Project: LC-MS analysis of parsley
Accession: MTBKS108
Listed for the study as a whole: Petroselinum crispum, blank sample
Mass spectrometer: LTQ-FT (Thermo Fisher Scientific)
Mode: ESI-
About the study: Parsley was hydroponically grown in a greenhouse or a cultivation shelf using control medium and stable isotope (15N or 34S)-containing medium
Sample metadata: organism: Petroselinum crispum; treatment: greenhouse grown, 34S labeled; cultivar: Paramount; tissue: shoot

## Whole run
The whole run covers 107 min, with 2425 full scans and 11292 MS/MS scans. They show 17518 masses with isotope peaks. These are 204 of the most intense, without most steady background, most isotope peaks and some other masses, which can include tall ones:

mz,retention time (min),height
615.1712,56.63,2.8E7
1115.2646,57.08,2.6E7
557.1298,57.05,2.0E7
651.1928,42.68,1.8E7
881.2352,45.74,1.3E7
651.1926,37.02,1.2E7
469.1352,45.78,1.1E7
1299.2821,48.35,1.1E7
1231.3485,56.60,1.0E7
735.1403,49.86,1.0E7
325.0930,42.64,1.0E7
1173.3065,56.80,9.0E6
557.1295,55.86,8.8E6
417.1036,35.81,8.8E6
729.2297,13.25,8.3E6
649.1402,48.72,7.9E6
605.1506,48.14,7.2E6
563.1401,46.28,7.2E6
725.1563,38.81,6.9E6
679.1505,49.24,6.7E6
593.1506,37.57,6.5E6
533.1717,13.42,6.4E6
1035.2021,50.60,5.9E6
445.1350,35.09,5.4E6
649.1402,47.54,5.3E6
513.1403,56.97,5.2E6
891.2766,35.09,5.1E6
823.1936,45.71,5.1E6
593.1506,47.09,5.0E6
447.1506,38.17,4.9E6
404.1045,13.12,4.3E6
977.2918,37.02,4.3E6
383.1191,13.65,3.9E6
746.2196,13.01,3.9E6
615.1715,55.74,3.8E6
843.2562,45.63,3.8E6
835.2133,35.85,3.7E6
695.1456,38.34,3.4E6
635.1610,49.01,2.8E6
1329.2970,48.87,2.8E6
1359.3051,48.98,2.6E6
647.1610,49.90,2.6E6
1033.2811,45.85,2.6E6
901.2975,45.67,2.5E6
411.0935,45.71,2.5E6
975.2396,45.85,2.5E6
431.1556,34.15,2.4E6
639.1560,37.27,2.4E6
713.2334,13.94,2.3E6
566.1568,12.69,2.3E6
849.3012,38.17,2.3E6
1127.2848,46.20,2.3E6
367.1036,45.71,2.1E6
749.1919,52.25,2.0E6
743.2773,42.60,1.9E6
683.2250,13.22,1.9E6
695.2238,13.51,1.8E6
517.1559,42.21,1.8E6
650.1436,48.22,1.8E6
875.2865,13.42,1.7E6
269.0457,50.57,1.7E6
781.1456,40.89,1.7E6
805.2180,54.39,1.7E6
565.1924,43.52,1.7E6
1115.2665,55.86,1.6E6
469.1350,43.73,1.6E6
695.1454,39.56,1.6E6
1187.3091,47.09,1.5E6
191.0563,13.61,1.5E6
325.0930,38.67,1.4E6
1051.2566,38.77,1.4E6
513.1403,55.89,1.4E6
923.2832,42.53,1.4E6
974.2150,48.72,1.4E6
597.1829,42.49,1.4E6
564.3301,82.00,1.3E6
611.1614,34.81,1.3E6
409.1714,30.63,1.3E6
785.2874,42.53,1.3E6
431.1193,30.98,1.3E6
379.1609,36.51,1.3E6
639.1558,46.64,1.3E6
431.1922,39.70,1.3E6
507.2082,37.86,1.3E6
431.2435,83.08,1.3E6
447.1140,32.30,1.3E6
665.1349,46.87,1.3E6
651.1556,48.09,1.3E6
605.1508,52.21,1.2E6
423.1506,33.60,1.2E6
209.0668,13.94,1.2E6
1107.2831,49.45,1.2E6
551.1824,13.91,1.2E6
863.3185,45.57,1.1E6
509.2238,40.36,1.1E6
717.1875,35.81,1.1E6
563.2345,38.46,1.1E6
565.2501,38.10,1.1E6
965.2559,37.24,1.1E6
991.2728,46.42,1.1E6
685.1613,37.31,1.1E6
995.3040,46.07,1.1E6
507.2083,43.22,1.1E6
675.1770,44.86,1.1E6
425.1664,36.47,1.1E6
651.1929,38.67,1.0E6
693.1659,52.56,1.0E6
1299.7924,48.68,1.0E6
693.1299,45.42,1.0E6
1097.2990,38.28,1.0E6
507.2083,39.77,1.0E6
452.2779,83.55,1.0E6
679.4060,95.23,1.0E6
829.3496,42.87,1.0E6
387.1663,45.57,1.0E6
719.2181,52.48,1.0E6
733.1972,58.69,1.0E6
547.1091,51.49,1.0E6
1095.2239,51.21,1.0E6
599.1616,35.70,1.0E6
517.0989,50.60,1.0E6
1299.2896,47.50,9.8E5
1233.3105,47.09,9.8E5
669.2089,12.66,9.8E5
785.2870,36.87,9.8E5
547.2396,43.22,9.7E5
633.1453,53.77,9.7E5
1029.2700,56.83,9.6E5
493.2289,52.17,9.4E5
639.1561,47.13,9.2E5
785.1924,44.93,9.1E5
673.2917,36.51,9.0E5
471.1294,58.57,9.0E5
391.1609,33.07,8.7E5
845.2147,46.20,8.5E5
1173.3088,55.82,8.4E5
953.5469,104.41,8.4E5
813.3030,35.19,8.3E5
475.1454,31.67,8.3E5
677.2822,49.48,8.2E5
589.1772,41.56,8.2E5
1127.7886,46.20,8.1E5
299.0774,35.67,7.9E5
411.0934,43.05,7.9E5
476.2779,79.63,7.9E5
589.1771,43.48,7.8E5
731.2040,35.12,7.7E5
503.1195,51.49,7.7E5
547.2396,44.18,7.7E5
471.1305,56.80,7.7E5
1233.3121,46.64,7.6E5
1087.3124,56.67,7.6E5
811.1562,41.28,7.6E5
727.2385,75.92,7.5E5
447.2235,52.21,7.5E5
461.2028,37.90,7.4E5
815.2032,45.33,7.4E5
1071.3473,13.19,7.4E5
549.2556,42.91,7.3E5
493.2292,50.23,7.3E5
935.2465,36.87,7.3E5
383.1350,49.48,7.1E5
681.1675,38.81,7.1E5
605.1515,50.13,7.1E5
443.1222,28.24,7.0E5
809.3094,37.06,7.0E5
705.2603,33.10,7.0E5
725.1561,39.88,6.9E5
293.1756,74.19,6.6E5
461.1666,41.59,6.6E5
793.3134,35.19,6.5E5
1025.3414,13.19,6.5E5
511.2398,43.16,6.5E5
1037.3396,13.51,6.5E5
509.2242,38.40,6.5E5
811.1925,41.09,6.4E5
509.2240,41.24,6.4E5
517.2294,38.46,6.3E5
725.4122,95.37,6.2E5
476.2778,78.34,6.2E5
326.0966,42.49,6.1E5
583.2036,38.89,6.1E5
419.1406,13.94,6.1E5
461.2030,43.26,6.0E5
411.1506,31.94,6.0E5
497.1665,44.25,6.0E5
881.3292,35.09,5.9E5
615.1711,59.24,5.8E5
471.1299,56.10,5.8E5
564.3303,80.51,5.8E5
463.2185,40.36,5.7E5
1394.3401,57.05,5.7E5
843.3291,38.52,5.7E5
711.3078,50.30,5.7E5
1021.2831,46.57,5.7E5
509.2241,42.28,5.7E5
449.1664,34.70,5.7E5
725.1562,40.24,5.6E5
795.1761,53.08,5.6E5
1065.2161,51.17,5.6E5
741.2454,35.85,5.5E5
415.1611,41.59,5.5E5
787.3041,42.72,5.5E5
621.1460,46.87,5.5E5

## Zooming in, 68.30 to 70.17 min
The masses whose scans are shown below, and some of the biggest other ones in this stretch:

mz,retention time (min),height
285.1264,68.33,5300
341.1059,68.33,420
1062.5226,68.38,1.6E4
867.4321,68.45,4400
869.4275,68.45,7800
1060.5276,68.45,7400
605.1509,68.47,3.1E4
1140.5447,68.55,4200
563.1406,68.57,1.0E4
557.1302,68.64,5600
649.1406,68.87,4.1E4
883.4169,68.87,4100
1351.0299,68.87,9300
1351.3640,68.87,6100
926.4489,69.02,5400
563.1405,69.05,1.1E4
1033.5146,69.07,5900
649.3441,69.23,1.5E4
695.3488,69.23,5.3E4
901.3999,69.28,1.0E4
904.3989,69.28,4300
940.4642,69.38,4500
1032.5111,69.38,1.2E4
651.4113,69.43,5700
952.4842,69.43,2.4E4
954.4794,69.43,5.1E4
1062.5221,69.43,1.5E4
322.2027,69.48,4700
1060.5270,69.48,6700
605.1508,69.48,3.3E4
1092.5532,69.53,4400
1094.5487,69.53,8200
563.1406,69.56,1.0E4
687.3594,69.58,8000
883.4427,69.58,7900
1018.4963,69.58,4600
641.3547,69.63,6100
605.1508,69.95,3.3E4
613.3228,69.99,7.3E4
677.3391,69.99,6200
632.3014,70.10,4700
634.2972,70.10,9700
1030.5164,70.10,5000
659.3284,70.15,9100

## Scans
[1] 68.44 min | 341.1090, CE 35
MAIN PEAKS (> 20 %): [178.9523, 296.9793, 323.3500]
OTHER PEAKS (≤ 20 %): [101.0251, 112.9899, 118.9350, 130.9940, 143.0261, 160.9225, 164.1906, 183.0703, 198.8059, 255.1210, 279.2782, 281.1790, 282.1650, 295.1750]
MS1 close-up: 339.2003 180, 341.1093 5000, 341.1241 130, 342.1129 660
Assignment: Tentative composition C12H21O11-. Some main peaks are unassigned, so the spectrum may be mixed.

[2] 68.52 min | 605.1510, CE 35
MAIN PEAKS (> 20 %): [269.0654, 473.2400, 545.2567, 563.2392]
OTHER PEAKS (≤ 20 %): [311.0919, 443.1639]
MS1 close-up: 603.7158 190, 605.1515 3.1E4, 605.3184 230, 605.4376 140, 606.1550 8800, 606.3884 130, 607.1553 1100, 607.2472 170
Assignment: The ion is C28H29O15-. This scan alone may not settle the call. Some main peaks are unassigned, so the spectrum may be mixed.

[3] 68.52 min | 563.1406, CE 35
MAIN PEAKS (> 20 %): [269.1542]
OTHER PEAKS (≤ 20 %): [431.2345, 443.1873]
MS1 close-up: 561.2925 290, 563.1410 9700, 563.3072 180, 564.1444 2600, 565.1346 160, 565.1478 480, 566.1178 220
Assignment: Tentative composition C26H27O14-. Confidence 0.89.
Chance of each structure for C26H28O14 [M-H]-: Schaftoside, O=c1cc(-c2ccc(O)cc2)oc2c(C3OCC(O)C(O)C3O)c(O)c(C3OC(CO)C(O)C(O)C3O)c(O)c12, p=26%; Apiin, O=c1cc(-c2ccc(O)cc2)oc2cc(OC3OC(CO)C(O)C(O)C3OC3OCC(O)(CO)C3O)cc(O)c12, p=4%; something else, p=70%
Assigned peaks: 269.1542: C18H21O2-

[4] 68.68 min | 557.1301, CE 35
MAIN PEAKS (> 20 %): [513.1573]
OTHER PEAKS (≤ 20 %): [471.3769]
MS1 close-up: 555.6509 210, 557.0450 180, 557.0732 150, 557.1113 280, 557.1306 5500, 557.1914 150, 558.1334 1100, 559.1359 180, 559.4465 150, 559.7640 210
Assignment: Formula candidates: C28H29O8S2-, score 0.29.

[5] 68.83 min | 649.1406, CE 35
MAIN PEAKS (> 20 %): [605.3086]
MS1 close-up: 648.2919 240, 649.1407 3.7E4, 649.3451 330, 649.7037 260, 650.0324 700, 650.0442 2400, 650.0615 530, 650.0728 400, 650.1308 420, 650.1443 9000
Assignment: Tentative composition C29H29O17-. This scan alone may not settle the call. Some main peaks are unassigned, so the spectrum may be mixed.

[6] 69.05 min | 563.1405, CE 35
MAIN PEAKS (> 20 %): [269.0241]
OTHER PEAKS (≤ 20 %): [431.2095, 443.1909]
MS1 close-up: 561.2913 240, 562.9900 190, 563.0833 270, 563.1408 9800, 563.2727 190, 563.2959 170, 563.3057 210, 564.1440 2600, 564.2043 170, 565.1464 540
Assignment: [M-H]- of C26H28O14; a weak lead is Apiin, O=c1cc(-c2ccc(O)cc2)oc2cc(OC3OC(CO)C(O)C(O)C3OC3OCC(O)(CO)C3O)cc(O)c12 or something close to it. Confidence 0.64.
Chance of each structure for C26H28O14 [M-H]-: Apiin, O=c1cc(-c2ccc(O)cc2)oc2cc(OC3OC(CO)C(O)C(O)C3OC3OCC(O)(CO)C3O)cc(O)c12, p=19%; something else, p=81%

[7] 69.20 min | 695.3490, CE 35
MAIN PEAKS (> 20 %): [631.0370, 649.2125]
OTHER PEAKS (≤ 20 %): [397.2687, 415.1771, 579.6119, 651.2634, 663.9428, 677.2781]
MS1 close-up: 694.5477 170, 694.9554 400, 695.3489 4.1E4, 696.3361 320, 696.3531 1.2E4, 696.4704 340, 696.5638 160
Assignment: Tentative composition C32H55O16-. This scan alone may not settle the call. Some main peaks are unassigned, so the spectrum may be mixed.

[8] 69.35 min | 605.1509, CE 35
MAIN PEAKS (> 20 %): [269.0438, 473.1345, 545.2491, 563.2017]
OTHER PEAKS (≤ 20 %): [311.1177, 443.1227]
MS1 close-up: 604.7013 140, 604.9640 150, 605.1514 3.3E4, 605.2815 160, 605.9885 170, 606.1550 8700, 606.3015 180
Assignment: The ion is C28H29O15-. This scan alone may not settle the call.

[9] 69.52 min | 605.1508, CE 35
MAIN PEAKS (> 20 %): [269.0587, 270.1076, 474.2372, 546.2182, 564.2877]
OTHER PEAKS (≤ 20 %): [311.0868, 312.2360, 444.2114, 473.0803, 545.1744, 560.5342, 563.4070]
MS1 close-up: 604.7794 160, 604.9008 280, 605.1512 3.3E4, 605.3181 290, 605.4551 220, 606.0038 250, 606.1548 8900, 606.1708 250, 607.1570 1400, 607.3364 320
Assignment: The ion is C28H29O15-. This scan alone may not settle the call. Some main peaks are unassigned, so the spectrum may be mixed.

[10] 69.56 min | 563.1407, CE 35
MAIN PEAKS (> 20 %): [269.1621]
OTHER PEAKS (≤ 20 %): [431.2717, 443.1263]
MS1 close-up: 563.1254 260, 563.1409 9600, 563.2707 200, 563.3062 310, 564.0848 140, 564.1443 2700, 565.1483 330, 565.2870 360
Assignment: The ion is C26H27O14-. This scan alone may not settle the call.

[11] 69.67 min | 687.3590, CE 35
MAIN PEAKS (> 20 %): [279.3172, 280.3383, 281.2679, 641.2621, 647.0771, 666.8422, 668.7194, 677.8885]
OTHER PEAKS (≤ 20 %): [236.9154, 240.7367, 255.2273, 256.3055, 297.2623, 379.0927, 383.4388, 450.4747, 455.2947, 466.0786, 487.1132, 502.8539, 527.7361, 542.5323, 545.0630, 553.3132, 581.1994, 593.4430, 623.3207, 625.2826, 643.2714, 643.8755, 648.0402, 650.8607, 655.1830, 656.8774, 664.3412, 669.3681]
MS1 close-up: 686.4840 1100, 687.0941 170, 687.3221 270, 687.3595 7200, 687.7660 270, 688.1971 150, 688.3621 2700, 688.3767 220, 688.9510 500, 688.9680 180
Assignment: Tentative composition C34H55O14-. Some main peaks are unassigned, so the spectrum may be mixed.

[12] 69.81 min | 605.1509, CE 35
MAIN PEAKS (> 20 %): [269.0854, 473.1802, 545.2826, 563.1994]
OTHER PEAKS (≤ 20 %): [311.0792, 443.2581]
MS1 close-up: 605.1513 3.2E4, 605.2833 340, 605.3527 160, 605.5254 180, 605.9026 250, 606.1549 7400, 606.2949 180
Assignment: Tentative composition C28H29O15-. This scan alone may not settle the call.

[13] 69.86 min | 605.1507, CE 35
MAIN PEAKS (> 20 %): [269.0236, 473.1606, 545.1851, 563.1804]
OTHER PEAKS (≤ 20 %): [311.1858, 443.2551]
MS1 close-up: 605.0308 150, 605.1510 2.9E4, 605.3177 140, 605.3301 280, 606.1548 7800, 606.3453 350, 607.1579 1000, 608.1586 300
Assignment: Tentative composition C28H29O15-. This scan alone may not settle the call. Some main peaks are unassigned, so the spectrum may be mixed.

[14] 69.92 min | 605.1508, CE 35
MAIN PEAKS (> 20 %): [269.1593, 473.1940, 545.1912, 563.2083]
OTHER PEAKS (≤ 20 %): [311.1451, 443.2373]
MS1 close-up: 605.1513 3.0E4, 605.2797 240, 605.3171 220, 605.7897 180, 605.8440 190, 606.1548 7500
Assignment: Tentative composition C28H29O15-. This scan alone may not settle the call. Some main peaks are unassigned, so the spectrum may be mixed.

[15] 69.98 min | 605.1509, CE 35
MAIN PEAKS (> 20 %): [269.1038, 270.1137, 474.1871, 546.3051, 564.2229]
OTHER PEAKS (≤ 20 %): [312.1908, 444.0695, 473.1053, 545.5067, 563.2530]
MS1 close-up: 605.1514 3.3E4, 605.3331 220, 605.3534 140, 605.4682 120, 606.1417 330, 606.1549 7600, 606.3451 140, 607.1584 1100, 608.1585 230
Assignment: The ion is C28H29O15-. This scan alone may not settle the call. Some main peaks are unassigned, so the spectrum may be mixed.

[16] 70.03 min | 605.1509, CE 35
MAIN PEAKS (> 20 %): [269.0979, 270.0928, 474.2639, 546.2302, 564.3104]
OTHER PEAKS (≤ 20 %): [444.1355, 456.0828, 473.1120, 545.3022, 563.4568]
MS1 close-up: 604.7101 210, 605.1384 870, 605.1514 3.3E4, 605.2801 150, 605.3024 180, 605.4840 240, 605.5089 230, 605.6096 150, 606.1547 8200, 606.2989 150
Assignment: The ion is C28H29O15-. This scan alone may not settle the call. Some main peaks are unassigned, so the spectrum may be mixed.

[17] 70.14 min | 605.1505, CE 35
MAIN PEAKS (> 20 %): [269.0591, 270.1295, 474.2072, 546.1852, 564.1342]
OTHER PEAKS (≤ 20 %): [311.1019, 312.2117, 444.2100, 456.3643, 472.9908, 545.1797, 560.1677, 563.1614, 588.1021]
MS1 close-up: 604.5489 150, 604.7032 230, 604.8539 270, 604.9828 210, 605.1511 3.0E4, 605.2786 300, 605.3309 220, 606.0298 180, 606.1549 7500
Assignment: The ion is C28H29O15-. This scan alone may not settle the call. Some main peaks are unassigned, so the spectrum may be mixed.

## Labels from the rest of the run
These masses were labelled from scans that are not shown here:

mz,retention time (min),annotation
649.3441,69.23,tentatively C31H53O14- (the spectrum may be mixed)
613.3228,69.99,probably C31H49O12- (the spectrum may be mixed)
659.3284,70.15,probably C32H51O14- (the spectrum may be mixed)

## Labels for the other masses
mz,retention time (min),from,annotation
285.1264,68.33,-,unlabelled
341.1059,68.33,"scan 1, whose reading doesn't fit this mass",unlabelled
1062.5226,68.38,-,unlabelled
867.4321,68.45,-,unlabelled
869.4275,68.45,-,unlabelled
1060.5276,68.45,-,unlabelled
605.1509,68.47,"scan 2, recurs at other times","probably C28H29O15- (the spectrum may be mixed) (perhaps background, or a peak's tail)"
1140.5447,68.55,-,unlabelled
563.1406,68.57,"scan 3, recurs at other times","tentatively C26H27O14- (perhaps background, or a peak's tail)"
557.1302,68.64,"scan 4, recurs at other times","unlabelled (perhaps background, or a peak's tail)"
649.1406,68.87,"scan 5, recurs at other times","tentatively C29H29O17- (the spectrum may be mixed) (perhaps background, or a peak's tail)"
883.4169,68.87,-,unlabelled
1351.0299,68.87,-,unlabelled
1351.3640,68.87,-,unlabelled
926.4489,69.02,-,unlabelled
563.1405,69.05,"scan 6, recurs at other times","tentatively Apiin or an isomer, C26H28O14 [M-H]- (perhaps background, or a peak's tail)"
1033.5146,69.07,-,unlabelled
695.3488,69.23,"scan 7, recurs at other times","tentatively C32H55O16- (the spectrum may be mixed) (perhaps background, or a peak's tail)"
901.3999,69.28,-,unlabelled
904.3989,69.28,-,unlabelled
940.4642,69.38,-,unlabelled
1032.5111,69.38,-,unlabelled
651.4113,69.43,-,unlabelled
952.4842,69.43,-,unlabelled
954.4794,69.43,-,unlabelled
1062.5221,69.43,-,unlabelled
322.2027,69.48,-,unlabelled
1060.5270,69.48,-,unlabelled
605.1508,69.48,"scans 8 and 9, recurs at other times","probably C28H29O15- (perhaps background, or a peak's tail)"
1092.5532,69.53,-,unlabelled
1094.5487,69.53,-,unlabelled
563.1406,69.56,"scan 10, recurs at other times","probably C26H27O14- (perhaps background, or a peak's tail)"
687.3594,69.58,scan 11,tentatively C34H55O14- (the spectrum may be mixed)
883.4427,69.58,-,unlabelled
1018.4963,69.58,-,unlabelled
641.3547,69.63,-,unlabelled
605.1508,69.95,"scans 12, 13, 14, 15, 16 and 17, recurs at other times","tentatively C28H29O15- (perhaps background, or a peak's tail)"
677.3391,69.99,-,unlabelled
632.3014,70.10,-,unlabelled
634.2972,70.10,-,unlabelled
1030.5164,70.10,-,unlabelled